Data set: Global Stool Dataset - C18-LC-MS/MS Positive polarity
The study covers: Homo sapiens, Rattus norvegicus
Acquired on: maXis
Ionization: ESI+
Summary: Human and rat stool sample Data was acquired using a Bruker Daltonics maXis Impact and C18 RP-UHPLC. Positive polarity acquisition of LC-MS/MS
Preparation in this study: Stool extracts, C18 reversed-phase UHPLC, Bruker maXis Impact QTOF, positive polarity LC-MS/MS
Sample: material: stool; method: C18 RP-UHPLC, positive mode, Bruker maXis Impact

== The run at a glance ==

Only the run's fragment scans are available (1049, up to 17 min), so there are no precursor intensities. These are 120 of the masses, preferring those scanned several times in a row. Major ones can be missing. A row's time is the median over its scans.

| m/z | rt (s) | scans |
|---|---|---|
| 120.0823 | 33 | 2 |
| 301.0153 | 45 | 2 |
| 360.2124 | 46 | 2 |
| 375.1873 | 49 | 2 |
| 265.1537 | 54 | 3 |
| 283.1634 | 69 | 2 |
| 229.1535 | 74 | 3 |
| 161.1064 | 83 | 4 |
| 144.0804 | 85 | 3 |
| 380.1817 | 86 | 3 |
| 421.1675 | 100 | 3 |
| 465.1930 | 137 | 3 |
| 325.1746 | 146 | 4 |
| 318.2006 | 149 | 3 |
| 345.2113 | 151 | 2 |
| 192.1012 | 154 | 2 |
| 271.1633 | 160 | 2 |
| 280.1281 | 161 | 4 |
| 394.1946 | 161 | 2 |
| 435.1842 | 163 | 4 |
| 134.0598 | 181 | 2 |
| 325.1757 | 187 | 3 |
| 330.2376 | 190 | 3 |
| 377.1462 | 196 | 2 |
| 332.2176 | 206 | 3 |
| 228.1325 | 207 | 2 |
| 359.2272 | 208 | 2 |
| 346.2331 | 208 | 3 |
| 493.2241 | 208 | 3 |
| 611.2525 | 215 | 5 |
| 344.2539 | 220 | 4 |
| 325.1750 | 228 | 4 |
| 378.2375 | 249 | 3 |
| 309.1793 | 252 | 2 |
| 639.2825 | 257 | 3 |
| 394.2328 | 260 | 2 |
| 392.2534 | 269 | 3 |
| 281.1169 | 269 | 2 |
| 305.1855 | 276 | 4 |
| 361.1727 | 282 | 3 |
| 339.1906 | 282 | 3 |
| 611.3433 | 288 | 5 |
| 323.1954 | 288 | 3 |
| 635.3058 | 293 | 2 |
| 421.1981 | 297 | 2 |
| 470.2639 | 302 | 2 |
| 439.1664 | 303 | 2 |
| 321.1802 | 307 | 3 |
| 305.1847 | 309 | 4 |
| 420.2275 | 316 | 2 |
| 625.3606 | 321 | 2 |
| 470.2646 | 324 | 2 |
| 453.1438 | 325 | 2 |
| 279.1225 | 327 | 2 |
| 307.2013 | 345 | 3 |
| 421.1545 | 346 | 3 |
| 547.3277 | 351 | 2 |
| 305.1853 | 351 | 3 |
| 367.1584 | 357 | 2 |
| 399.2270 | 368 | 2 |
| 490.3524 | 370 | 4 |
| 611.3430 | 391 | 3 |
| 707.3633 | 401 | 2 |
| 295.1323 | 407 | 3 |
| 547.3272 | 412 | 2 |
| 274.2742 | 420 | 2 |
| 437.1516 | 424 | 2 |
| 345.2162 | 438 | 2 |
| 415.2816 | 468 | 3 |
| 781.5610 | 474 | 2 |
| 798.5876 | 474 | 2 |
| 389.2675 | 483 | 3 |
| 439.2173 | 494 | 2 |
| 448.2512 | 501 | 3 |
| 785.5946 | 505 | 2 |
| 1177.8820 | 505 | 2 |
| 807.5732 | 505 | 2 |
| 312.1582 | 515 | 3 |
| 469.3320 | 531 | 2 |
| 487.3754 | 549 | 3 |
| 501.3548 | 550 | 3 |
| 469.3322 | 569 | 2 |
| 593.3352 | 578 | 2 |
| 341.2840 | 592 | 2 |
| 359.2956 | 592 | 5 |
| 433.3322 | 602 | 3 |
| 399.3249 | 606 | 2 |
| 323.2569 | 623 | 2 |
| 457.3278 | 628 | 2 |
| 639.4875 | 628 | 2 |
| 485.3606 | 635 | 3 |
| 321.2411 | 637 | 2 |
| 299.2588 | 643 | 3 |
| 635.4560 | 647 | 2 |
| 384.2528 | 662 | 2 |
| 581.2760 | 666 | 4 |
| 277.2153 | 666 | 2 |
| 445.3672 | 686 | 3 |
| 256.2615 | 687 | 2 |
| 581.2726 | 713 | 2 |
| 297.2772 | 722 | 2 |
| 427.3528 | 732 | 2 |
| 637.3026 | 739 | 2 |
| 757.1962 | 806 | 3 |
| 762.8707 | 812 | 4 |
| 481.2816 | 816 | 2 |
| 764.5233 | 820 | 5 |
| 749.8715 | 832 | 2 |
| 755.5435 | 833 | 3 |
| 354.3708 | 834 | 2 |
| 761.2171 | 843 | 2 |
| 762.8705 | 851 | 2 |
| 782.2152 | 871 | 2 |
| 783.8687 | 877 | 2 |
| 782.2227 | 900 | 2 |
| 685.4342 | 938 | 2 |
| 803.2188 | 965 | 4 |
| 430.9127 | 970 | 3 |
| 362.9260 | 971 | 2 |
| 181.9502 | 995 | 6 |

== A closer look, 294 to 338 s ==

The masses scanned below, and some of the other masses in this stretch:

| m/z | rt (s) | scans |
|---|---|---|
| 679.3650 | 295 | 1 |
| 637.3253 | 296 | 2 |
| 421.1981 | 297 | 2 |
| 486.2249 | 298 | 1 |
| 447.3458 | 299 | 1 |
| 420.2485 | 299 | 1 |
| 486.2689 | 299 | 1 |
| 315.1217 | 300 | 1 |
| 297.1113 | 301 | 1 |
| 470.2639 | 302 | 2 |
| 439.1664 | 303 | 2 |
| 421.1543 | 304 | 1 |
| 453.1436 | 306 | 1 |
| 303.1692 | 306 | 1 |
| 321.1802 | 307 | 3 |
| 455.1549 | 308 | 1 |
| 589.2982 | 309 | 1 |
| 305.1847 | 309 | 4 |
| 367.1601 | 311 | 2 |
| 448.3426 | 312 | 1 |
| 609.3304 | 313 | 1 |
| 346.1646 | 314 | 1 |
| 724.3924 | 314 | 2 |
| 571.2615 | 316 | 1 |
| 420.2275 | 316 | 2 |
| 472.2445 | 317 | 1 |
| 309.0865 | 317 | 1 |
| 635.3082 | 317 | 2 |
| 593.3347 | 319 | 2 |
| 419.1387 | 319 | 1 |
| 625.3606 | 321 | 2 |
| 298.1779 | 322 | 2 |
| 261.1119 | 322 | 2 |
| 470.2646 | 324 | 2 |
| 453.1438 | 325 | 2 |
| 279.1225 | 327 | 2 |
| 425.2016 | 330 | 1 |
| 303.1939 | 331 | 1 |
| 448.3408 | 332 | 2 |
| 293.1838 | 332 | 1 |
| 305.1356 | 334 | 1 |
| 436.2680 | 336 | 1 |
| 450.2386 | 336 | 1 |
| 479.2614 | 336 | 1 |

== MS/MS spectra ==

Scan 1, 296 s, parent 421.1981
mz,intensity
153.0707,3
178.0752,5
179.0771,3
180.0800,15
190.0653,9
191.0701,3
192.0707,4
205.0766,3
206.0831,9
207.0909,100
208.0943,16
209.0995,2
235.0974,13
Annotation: Likely formula C22H24N6O3 ([M+H]+, ion C22H25N6O3+).
Peaks:
- 180.0800 C13H10N+
- 190.0653 C14H8N+
- 207.0909 C14H11N2+
- 235.0974 C14H11N4+

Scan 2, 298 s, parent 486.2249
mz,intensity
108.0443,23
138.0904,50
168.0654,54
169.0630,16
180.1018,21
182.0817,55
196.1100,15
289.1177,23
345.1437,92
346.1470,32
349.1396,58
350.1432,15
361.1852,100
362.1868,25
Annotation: Tentative formulas, best first: C23H37NO8P+ 0.51. If right, neutral C23H36NO8P, [M+H]+. If C23H37NO8P+: assigned ions: 349.1396 C15H26O7P+, 345.1437 C16H26O6P+, 289.1177 C13H22O5P+, 196.1100 C7H19NO3P+, 182.0817 C9H12NO3+, 180.1018 C10H14NO2+, 169.0630 C5H14O4P+, 168.0654 C8H10NO3+, 138.0904 C8H12NO+, 108.0443 C6H6NO+. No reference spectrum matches.

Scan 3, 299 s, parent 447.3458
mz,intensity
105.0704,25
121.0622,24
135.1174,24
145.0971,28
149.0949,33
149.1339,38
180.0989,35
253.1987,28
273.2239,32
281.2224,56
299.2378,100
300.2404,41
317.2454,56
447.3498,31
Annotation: Ion formula probably C28H47O4+.

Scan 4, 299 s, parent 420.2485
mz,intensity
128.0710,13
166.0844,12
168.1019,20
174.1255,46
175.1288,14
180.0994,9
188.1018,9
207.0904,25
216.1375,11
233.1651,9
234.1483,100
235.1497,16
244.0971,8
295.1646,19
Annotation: Likely formula C22H33N3O5 ([M+H]+, ion C22H34N3O5+).
Peaks:
- 128.0710 C6H10NO2+
- 168.1019 C9H14NO2+
- 188.1018 C7H14N3O3+
- 207.0904 C14H11N2+
- 216.1375 C14H18NO+
- 233.1651 C14H21N2O+
- 234.1483 C14H20NO2+
- 244.0971 C14H14NO3+
- 295.1646 C15H23N2O4+

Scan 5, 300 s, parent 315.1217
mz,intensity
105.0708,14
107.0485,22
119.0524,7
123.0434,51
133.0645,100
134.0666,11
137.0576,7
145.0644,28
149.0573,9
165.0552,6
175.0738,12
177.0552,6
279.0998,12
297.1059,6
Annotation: Likely formula C18H18O5 ([M+H]+, ion C18H19O5+). Likely class: Furanoid lignans.
Peaks:
- 105.0708 C8H9+
- 107.0485 C7H7O+
- 123.0434 C7H7O2+
- 133.0645 C9H9O+
- 145.0644 C10H9O+
- 165.0552 C9H9O3+
- 175.0738 C11H11O2+
- 177.0552 C10H9O3+
- 279.0998 C18H15O3+
Ranked candidates for C18H18O5 [M+H]+:
- 21% 5-Hydroxyenterolactone, O=C1OCC(Cc2cccc(O)c2)C1Cc1cc(O)cc(O)c1
- 10% 4'-Hydroxyenterolactone, O=C1OCC(Cc2ccc(O)c(O)c2)C1Cc1cccc(O)c1
- 8% 4-Hydroxyenterolactone, O=C1OCC(Cc2cccc(O)c2)C1Cc1ccc(O)c(O)c1
- 4% 2-Hydroxyenterolactone, O=C1OCC(Cc2cccc(O)c2)C1Cc1cccc(O)c1O
- 4% 6-Hydroxyenterolactone, O=C1OCC(Cc2cccc(O)c2)C1Cc1cc(O)ccc1O
- 53% not listed

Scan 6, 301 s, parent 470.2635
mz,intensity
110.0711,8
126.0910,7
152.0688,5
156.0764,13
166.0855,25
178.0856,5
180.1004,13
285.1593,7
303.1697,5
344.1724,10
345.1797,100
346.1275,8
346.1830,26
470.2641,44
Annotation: Tentative formulas, best first: C26H36N3O5+ 0.14. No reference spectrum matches.

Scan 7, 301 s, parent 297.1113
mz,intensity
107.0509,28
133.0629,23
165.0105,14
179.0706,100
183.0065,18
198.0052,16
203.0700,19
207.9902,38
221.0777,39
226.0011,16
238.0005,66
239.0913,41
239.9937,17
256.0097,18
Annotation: Ion formula probably C18H17O4+. Some main peaks are unassigned, so the spectrum may be mixed.

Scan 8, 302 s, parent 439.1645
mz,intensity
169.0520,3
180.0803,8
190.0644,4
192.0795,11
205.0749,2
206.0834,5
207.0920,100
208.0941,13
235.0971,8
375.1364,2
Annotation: [M+H]+ of C22H23ClN6O2; a weak lead is CC(O)CCc1nc(Cl)c(CO)n1Cc1ccc(-c2ccccc2-c2nn[nH]n2)cc1 or something close to it.
Peaks:
- 180.0803 C13H10N+
- 235.0971 C14H11N4+
Ranked candidates for C22H23ClN6O2 [M+H]+:
- 32% CC(O)CCc1nc(Cl)c(CO)n1Cc1ccc(-c2ccccc2-c2nn[nH]n2)cc1
- 6% CCCC(O)c1nc(Cl)c(CO)n1Cc1ccc(-c2ccccc2-c2nn[nH]n2)cc1
- 62% not listed

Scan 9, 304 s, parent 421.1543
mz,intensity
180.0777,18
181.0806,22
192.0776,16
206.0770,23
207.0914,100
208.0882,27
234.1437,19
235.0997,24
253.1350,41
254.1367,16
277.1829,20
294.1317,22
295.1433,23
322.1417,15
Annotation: Tentatively Losartan Carboxaldehyde, CCCCc1nc(Cl)c(C=O)n1Cc1ccc(-c2ccccc2-c2nn[nH]n2)cc1 (C22H21ClN6O, [M+H]+).

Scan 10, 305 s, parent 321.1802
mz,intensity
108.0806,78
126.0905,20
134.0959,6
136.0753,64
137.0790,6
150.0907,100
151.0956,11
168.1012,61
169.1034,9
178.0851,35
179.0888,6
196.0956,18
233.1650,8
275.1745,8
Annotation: Likely formula C17H24N2O4 ([M+H]+, ion C17H25N2O4+).
Peaks:
- 108.0806 C7H10N+
- 126.0905 C7H12NO+
- 134.0959 C9H12N+
- 136.0753 C8H10NO+
- 150.0907 C9H12NO+
- 168.1012 C9H14NO2+
- 178.0851 C10H12NO2+
- 196.0956 C10H14NO3+
- 233.1650 C14H21N2O+
- 275.1745 C16H23N2O2+

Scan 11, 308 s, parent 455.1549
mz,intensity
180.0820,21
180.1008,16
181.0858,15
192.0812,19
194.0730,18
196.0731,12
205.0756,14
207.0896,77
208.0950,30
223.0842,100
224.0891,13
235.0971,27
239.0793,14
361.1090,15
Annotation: Ion formula probably C22H24ClN6O3+.
Peaks:
- 192.0812 C14H10N+
- 194.0730 C11H13ClN+
- 196.0731 C7H15ClNO3+
- 205.0756 C14H9N2+
- 207.0896 C8H16ClN2O2+
- 223.0842 C8H16ClN2O3+
- 235.0971 C14H11N4+
- 361.1090 C20H16ClN5+•

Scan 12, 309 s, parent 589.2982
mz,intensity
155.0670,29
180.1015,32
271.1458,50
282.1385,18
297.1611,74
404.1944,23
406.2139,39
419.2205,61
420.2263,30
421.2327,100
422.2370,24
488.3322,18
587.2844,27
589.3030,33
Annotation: No formula scored well. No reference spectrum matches.

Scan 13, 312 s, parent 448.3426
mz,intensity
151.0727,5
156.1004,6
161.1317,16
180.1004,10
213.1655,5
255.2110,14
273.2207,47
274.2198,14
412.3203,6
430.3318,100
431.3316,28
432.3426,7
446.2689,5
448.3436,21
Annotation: Composition C27H46NO4+; not identified further. Likely class: Steroids and steroid derivatives.
Peaks:
- 161.1317 C12H17+
- 180.1004 C10H14NO2+
- 255.2110 C19H27+
- 273.2207 C19H29O+
- 412.3203 C27H42NO2+
- 430.3318 C27H44NO3+
- 448.3436 C27H46NO4+ precursor

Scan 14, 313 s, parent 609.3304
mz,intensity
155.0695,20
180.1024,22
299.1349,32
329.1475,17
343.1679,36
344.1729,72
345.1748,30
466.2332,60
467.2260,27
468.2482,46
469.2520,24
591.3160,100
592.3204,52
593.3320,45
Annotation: Likely formula C33H44N4O7 ([M+H]+, ion C33H45N4O7+). Likely class: Tetrapyrroles and derivatives.
Peaks:
- 155.0695 C8H11O3+
- 180.1024 C10H14NO2+
- 299.1349 C12H19N4O5+
- 343.1679 C24H23O2+
- 466.2332 C26H32N3O5+
- 467.2260 C25H31N4O5+
- 468.2482 C26H34N3O5+
- 591.3160 C33H43N4O6+
- 592.3204 C33H44N4O6+•
Ranked candidates for C33H44N4O7 [M+H]+:
- 7% C=CC1=C(C)C(Cc2[nH]c(Cc3[nH]c(CC4NC(=O)C(C)C4CCO)c(C)c3CCC(=O)O)c(CCC(=O)O)c2C)NC1=O
- 4% CCC1=C(C)C(O)(Cc2[nH]c(Cc3[nH]c(CC4NC(=O)C(C)=C4CC)c(C)c3CCC(=O)O)c(CCC(=O)O)c2C)NC1=O
- 89% not listed

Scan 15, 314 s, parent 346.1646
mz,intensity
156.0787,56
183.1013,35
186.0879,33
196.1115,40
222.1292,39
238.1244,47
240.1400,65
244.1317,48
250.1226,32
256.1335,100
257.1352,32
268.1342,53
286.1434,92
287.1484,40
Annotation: Likely formula C19H23NO5 ([M+H]+, ion C19H24NO5+).
Peaks:
- 183.1013 C10H15O3+
- 196.1115 C14H14N+
- 244.1317 C15H18NO2+
- 250.1226 C17H16NO+
- 256.1335 C16H18NO2+
- 268.1342 C17H18NO2+
- 286.1434 C17H20NO3+

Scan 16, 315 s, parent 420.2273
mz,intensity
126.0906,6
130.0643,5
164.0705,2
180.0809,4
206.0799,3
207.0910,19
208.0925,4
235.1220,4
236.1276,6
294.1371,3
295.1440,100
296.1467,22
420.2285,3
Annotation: Ion formula probably C25H30N3O3+.
Peaks:
- 126.0906 C7H12NO+
- 130.0643 C9H8N+
- 207.0910 C14H11N2+
- 236.1276 C13H18NO3+
- 295.1440 C18H19N2O2+
- 420.2285 C25H30N3O3+ precursor

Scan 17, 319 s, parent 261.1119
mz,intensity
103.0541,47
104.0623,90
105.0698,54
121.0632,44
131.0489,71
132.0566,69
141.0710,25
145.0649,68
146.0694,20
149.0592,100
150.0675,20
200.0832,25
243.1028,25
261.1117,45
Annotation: Composition C15H17O4+; not identified further.
Peaks:
- 103.0541 C8H7+
- 104.0623 C8H8+•
- 105.0698 C8H9+
- 131.0489 C9H7O+
- 132.0566 C9H8O+•
- 145.0649 C10H9O+
- 149.0592 C9H9O2+
- 150.0675 C9H10O2+•
- 200.0832 C13H12O2+•
- 243.1028 C15H15O3+
- 261.1117 C15H17O4+ precursor

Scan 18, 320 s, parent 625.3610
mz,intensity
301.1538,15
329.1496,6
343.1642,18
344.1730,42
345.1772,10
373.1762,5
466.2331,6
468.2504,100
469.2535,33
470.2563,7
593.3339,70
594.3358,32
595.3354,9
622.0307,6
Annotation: Likely formula C34H48N4O7 ([M+H]+, ion C34H49N4O7+). Likely class: Tetrapyrroles and derivatives.
Peaks:
- 301.1538 C17H21N2O3+
- 329.1496 C18H21N2O4+
- 343.1642 C19H23N2O4+
- 373.1762 C20H25N2O5+
- 466.2331 C26H32N3O5+
- 593.3339 C33H45N4O6+

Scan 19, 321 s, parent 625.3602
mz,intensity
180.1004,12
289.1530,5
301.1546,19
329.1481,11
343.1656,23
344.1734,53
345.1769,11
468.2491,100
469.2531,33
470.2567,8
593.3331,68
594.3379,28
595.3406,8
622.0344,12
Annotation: Likely formula C34H48N4O7 ([M+H]+, ion C34H49N4O7+). Likely class: Tetrapyrroles and derivatives.
Peaks:
- 289.1530 C16H21N2O3+
- 301.1546 C17H21N2O3+
- 329.1481 C18H21N2O4+
- 343.1656 C19H23N2O4+
- 344.1734 C22H22N3O+
- 593.3331 C33H45N4O6+

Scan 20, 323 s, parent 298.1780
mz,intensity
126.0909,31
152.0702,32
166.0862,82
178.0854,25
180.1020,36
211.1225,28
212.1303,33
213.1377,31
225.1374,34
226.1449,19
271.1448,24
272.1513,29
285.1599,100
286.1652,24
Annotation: No formula scored well. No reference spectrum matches.

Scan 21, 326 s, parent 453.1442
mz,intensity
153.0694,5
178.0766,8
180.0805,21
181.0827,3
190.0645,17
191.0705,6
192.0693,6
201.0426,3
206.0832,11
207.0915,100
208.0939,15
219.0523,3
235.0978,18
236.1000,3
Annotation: Composition C22H22ClN6O3+; not identified further.
Peaks:
- 153.0694 C12H9+
- 180.0805 C13H10N+
- 190.0645 C14H8N+
- 206.0832 C14H10N2+•
- 207.0915 C14H11N2+

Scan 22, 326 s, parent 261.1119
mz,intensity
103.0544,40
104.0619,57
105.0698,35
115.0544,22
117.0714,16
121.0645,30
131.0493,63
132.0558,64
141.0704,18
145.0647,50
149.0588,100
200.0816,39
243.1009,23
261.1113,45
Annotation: Composition C15H17O4+; not identified further.
Peaks:
- 103.0544 C8H7+
- 104.0619 C8H8+•
- 105.0698 C8H9+
- 115.0544 C9H7+
- 121.0645 C8H9O+
- 131.0493 C9H7O+
- 132.0558 C9H8O+•
- 141.0704 C11H9+
- 145.0647 C10H9O+
- 149.0588 C9H9O2+
- 200.0816 C13H12O2+•
- 243.1009 C15H15O3+
- 261.1113 C15H17O4+ precursor

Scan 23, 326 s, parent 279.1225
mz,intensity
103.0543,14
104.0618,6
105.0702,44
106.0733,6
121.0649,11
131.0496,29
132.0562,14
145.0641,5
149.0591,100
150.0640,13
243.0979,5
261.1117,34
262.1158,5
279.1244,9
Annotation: Likely formula C15H18O5 ([M+H]+, ion C15H19O5+).
Peaks:
- 103.0543 C8H7+
- 105.0702 C8H9+
- 121.0649 C8H9O+
- 131.0496 C9H7O+
- 132.0562 C9H8O+•
- 145.0641 C10H9O+
- 149.0591 C9H9O2+
- 261.1117 C15H17O4+
- 279.1244 C15H19O5+ precursor
Ranked candidates for C15H18O5 [M+H]+:
- 15% CC(CC(=O)CC(C)c1ccc(C(=O)O)cc1)C(=O)O (in silico)
- 85% not listed

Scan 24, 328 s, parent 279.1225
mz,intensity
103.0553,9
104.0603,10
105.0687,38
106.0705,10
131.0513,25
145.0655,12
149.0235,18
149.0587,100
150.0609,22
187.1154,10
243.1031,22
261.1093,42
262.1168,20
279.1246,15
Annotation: Composition C15H19O5+; not identified further. Another ion of the same compound would help confirm this.
Peaks:
- 105.0687 C8H9+
- 145.0655 C10H9O+
- 149.0235 C8H5O3+
- 149.0587 C9H9O2+
- 279.1246 C15H19O5+ precursor

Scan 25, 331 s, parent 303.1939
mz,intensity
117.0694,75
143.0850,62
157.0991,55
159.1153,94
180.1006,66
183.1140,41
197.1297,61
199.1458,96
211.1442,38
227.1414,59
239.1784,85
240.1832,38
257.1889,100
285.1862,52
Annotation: Composition C19H27O3+; not identified further.

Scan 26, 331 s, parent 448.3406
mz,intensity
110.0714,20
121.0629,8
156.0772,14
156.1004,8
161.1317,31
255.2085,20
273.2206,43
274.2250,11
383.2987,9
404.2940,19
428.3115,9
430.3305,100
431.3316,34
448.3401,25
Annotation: Composition C27H46NO4+; not identified further. Likely class: Steroids and steroid derivatives.
Peaks:
- 161.1317 C12H17+
- 255.2085 C19H27+
- 273.2206 C19H29O+
- 404.2940 C25H40O4+•
- 430.3305 C27H44NO3+
- 448.3401 C27H46NO4+ precursor

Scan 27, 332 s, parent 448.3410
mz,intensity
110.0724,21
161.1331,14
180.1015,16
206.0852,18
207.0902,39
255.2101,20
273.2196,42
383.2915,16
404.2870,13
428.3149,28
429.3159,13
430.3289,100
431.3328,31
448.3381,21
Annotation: Ion formula probably C27H46NO4+. Likely class: Steroids and steroid derivatives.
Peaks:
- 161.1331 C12H17+
- 180.1015 C10H14NO2+
- 207.0902 C11H13NO3+•
- 255.2101 C19H27+
- 273.2196 C19H29O+
- 383.2915 C26H39O2+
- 430.3289 C27H44NO3+
- 448.3381 C27H46NO4+ precursor

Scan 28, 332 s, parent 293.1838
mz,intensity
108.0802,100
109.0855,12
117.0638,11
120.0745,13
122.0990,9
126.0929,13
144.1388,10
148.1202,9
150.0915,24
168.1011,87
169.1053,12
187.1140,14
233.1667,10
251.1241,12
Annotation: Likely formula C16H24N2O3 ([M+H]+, ion C16H25N2O3+). This scan alone may not settle the call.
Peaks:
- 108.0802 C7H10N+
- 144.1388 C8H18NO+
- 150.0915 C9H12NO+
- 168.1011 C9H14NO2+

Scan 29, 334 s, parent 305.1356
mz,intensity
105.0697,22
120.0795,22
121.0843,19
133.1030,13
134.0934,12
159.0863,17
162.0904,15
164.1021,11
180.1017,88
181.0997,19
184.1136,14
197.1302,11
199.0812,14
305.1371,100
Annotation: Small ions: 105.0697 C8H9+. No formula scored well. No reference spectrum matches.

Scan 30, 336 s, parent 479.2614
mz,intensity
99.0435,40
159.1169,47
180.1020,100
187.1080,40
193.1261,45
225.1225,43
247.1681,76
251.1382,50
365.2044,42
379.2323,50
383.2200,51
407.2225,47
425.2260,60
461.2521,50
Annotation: Ion formula probably C26H39O8+. This scan alone may not settle the call.
Peaks:
- 99.0435 C5H7O2+
- 159.1169 C12H15+
- 247.1681 C16H23O2+
- 379.2323 C18H35O8+
- 383.2200 C24H31O4+
- 407.2225 C26H31O4+
- 461.2521 C26H37O7+
Ranked candidates for C26H38O8 [M+H]+:
- 14% C=C1CC2C(C)(CCC(=O)O)C(C(C)(C)O)CCC2(C)C2C(=O)OC(C)(C(=O)OC)C(=O)C12C
- 3% C=C1CC2C(C)(CCC(=O)O)C(C(C)(C)O)CCC2(C)C2(C(=O)OC)C(=O)C(C)(O)C(=O)C12C
- 83% not listed

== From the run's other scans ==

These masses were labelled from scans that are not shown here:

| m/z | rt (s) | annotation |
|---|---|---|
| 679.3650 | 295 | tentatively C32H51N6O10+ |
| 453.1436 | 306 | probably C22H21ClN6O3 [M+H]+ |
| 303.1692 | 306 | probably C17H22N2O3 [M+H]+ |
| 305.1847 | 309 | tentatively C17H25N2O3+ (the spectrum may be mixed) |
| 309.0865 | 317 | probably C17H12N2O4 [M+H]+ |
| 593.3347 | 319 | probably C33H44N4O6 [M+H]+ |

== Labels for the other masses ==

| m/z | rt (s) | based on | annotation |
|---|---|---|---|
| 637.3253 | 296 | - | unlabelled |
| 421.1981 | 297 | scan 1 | probably C22H24N6O3 [M+H]+ |
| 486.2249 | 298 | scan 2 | unlabelled |
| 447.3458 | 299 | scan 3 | tentatively C28H47O4+ |
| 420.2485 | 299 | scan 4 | probably C22H33N3O5 [M+H]+ |
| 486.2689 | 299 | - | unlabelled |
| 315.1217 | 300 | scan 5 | probably C18H18O5 [M+H]+ |
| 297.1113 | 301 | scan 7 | tentatively C18H17O4+ (the spectrum may be mixed) |
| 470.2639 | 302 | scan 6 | unlabelled |
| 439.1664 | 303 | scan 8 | tentatively CC(O)CCc1nc(Cl)c(CO)n1Cc1ccc(-c2ccccc2-c2nn[nH]n2)cc1 or an isomer, C22H23ClN6O2 [M+H]+ |
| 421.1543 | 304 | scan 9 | tentatively Losartan Carboxaldehyde, C22H21ClN6O [M+H]+ |
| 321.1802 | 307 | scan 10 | probably C17H24N2O4 [M+H]+ |
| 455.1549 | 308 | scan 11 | tentatively C22H24ClN6O3+ |
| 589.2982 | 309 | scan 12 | unlabelled |
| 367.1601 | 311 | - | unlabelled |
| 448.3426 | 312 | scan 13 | C27H46NO4+ |
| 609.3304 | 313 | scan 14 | probably C33H44N4O7 [M+H]+ |
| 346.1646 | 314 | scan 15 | probably C19H23NO5 [M+H]+ |
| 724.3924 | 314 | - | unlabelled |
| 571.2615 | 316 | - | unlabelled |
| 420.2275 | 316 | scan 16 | tentatively C25H30N3O3+ |
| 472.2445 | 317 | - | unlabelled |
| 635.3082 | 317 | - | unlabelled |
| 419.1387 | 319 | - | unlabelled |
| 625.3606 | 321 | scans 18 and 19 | probably C34H48N4O7 [M+H]+ |
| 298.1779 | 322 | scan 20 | unlabelled |
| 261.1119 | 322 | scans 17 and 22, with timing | probably [M+H-H2O]+ of the molecule that gives 279.1225 (C15H18O5) |
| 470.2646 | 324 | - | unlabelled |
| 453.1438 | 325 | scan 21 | C22H22ClN6O3+ |
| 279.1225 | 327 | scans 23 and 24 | probably C15H18O5 [M+H]+ |
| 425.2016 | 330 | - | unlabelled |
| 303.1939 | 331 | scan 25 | probably C19H27O3+ |
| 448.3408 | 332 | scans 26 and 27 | C27H46NO4+ |
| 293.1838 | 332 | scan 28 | probably C16H24N2O3 [M+H]+ |
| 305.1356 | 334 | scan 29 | unlabelled |
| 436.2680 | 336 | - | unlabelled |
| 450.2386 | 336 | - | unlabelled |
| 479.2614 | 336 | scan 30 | tentatively C26H39O8+ |

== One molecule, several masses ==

- At 327 s, 2 masses probably come from one molecule, C15H18O5: 279.1225 [M+H]+ and 261.1119 [M+H-H2O]+.